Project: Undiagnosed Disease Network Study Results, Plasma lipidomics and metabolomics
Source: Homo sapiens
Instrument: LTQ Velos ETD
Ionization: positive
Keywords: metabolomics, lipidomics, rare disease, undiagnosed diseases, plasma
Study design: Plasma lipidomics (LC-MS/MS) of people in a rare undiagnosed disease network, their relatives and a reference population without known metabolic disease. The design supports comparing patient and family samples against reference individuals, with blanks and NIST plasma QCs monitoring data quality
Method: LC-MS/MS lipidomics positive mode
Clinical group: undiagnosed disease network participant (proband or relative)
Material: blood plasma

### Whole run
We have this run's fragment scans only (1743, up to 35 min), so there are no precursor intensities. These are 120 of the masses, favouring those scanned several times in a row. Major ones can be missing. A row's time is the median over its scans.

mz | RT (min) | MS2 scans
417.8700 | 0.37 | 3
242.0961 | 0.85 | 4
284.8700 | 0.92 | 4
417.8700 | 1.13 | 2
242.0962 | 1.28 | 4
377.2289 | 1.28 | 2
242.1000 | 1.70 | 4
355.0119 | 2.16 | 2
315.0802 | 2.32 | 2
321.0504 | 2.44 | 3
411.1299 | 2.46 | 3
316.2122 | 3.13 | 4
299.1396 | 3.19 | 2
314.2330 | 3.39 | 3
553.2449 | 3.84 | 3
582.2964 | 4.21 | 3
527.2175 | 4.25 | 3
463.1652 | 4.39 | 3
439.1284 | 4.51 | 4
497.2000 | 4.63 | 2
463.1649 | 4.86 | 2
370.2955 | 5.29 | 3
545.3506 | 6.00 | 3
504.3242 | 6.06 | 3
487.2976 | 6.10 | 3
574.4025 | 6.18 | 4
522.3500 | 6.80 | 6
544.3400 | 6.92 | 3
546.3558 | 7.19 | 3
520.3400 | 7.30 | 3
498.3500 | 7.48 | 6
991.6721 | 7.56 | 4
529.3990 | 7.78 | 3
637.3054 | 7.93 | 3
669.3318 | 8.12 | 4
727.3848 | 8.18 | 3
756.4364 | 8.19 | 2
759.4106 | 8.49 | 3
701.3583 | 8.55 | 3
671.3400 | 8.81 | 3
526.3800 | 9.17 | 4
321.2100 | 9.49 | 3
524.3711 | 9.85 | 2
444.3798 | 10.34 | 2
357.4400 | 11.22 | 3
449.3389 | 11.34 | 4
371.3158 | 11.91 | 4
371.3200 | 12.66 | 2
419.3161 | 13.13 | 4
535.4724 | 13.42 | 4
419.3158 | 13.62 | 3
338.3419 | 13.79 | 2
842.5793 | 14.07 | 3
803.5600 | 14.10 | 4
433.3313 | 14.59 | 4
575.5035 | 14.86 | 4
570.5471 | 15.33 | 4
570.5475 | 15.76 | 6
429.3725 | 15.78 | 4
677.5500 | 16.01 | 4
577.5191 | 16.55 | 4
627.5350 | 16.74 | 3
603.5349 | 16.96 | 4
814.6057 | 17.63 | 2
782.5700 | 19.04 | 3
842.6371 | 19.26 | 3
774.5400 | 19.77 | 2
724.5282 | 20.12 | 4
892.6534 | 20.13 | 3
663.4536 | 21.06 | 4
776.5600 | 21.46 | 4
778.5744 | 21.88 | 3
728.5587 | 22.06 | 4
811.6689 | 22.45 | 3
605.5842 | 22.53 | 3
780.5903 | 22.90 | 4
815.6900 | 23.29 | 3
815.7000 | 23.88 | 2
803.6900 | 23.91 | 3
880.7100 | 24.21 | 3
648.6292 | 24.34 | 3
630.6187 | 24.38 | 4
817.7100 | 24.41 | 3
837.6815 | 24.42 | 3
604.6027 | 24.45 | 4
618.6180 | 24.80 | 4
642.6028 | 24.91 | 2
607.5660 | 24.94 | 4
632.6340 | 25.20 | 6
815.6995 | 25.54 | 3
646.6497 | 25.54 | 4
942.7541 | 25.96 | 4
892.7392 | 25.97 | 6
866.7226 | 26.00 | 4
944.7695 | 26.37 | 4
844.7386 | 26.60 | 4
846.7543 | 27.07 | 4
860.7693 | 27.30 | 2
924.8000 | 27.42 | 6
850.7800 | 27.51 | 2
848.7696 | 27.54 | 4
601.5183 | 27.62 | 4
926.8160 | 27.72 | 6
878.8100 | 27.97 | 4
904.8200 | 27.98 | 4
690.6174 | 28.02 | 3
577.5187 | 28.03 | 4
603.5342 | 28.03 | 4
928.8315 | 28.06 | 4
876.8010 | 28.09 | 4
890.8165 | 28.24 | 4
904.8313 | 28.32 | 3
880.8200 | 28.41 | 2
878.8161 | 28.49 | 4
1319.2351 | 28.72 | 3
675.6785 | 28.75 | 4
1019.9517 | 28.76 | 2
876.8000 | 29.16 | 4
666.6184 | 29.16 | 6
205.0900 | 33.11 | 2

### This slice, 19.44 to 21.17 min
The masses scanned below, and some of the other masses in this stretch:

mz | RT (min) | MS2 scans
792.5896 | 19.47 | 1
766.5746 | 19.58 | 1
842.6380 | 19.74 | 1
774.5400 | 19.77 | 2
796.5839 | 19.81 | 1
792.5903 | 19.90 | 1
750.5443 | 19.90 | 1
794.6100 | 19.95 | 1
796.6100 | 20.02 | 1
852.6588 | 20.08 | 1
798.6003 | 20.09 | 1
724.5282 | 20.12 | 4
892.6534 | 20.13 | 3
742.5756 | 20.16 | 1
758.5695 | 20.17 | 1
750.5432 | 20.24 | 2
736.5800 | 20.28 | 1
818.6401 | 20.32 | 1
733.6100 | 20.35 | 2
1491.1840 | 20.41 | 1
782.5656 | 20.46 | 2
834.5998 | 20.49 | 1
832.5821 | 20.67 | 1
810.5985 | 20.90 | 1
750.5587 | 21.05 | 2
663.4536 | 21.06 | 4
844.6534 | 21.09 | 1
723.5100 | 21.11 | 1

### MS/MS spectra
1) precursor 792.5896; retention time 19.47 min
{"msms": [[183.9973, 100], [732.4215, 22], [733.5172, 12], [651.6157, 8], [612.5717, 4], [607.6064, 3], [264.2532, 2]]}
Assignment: Ion formula probably C46H83NO7P+. Some main peaks are unassigned, so the spectrum may be mixed.

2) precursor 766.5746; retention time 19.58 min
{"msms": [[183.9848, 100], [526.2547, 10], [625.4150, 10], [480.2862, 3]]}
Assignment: Ion formula probably C44H81NO7P+. This scan alone may not settle the call. Some main peaks are unassigned, so the spectrum may be mixed.

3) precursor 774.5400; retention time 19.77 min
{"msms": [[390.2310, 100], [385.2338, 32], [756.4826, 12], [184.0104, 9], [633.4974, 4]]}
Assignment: The ion is C45H77NO7P+. This scan alone may not settle the call.
Fragment ions:
- 385.2338: C17H38O7P+
- 390.2310: C23H35O3P+•

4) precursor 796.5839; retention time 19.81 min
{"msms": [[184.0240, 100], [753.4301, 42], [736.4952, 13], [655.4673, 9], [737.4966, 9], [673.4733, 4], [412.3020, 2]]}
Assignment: Ion formula probably C45H83NO8P+.
Fragment ions:
- 184.0240: C7H6NO5+
- 655.4673: C37H68O7P+

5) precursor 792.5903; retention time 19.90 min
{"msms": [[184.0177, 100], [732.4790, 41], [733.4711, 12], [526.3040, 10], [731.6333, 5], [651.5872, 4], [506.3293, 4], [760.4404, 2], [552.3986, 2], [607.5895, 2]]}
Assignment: Ion formula probably C46H83NO7P+. This scan alone may not settle the call. Some main peaks are unassigned, so the spectrum may be mixed.

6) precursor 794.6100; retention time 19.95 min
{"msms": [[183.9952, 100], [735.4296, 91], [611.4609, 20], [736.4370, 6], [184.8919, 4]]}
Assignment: Ion formula probably C46H85NO7P+. This scan alone may not settle the call. Some main peaks are unassigned, so the spectrum may be mixed.

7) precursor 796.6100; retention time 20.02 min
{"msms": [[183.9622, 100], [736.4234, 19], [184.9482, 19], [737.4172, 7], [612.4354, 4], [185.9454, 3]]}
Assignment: Ion formula probably C46H85NO7P+. What was isolated is the M+2 isotope of that ion.

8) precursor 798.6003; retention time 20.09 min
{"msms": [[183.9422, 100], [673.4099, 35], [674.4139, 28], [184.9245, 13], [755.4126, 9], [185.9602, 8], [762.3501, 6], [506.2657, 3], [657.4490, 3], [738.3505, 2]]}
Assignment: The ion is C45H85NO8P+. This scan alone may not settle the call. Some main peaks are unassigned, so the spectrum may be mixed.

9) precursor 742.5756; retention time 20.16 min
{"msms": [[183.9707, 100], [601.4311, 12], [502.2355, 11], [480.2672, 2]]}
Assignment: Ion formula probably C42H81NO7P+. This scan alone may not settle the call. Some main peaks are unassigned, so the spectrum may be mixed.

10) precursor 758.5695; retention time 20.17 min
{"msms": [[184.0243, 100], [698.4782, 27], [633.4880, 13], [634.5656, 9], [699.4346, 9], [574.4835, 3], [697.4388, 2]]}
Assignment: Ion C42H81NO8P+, likely [M+H]+ of C42H80NO8P; structure open. Likely class: Glycerophospholipids. This scan alone may not settle the call.
Fragment ions:
- 184.0243: C7H6NO5+
- 633.4880: C35H70O7P+

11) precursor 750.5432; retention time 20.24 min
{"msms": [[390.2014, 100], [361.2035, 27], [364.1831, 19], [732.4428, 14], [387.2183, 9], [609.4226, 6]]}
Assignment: Ion formula probably C43H77NO7P+. This scan alone may not settle the call.

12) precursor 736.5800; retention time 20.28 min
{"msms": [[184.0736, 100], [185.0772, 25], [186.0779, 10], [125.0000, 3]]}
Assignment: Tentatively the lipid PC O-32:0;O (C40H82NO8P, [M+H]+).
Fragment ions:
- 184.0736: C5H15NO4P+

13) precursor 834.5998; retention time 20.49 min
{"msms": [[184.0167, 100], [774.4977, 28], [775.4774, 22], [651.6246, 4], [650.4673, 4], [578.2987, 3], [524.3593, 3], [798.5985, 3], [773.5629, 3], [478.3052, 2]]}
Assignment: Tentatively the lipid PC 40:6 (C48H84NO8P, [M+H]+). This scan alone may not settle the call.
Fragment ions:
- 184.0167: C7H7NO3P+

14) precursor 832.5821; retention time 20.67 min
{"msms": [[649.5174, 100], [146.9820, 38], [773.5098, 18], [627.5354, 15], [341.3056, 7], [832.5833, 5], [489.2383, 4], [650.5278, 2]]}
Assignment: Tentatively the lipid PC 38:4 (C46H84NO8P, [M+Na]+).
Fragment ions:
- 146.9820: C2H5NaO4P+
- 341.3056: C21H41O3+
- 489.2383: C25H39NaO6P+
- 773.5098: C43H75NaO8P+ (C3H9N lost)
- 832.5833: precursor

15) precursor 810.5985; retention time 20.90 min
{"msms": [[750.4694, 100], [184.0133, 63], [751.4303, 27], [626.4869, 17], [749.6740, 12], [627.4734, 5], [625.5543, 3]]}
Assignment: Ion formula probably C46H85NO8P+. Some main peaks are unassigned, so the spectrum may be mixed.

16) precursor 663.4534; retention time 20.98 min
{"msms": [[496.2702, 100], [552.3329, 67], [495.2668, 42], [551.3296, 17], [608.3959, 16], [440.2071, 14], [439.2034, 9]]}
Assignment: Likely Tris(2,4-di-tert-butylphenyl)phosphate, CC(C)(C)c1ccc(OP(=O)(Oc2ccc(C(C)(C)C)cc2C(C)(C)C)Oc2ccc(C(C)(C)C)cc2C(C)(C)C)c(C(C)(C)C)c1 (C42H63O4P, [M+H]+).

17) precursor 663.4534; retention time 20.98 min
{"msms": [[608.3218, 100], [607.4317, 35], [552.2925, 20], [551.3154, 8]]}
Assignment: The ion is C42H64O4P+. This scan alone may not settle the call. Some main peaks are unassigned, so the spectrum may be mixed.

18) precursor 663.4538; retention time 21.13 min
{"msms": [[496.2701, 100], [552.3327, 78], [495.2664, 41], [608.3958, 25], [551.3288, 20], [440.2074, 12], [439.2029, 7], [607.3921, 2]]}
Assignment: Likely Tris(2,4-di-tert-butylphenyl)phosphate, CC(C)(C)c1ccc(OP(=O)(Oc2ccc(C(C)(C)C)cc2C(C)(C)C)Oc2ccc(C(C)(C)C)cc2C(C)(C)C)c(C(C)(C)C)c1 (C42H63O4P, [M+H]+).

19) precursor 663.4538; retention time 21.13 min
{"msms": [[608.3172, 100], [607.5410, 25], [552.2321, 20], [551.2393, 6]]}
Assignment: The ion is C42H64O4P+. This scan alone may not settle the call. Some main peaks are unassigned, so the spectrum may be mixed.

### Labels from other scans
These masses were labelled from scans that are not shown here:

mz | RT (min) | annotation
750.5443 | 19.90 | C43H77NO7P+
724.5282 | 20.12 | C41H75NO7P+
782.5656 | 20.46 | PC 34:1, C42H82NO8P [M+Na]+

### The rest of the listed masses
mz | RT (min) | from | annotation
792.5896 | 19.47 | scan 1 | tentatively C46H83NO7P+ (the spectrum may be mixed)
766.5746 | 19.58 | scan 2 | tentatively C44H81NO7P+ (the spectrum may be mixed)
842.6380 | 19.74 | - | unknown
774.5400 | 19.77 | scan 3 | probably C45H77NO7P+
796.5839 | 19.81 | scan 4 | tentatively C45H83NO8P+
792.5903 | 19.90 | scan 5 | tentatively C46H83NO7P+ (the spectrum may be mixed)
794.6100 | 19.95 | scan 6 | tentatively C46H85NO7P+ (the spectrum may be mixed)
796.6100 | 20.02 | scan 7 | perhaps an isotope peak of C46H85NO7P+
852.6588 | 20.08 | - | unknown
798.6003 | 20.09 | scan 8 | probably C45H85NO8P+ (the spectrum may be mixed)
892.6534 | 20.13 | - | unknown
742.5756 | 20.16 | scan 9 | tentatively C42H81NO7P+ (the spectrum may be mixed)
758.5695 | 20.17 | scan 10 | probably C42H80NO8P [M+H]+
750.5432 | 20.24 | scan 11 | tentatively C43H77NO7P+
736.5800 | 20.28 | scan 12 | tentatively PC O-32:0;O, C40H82NO8P [M+H]+
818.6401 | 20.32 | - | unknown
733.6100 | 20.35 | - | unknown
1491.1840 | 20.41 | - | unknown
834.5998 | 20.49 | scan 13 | tentatively PC 40:6, C48H84NO8P [M+H]+
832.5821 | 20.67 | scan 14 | tentatively PC 38:4, C46H84NO8P [M+Na]+
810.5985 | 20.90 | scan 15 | tentatively C46H85NO8P+ (the spectrum may be mixed)
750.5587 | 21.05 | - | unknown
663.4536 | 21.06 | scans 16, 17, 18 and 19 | likely Tris(2,4-di-tert-butylphenyl)phosphate, C42H63O4P [M+H]+, usually a lab contaminant
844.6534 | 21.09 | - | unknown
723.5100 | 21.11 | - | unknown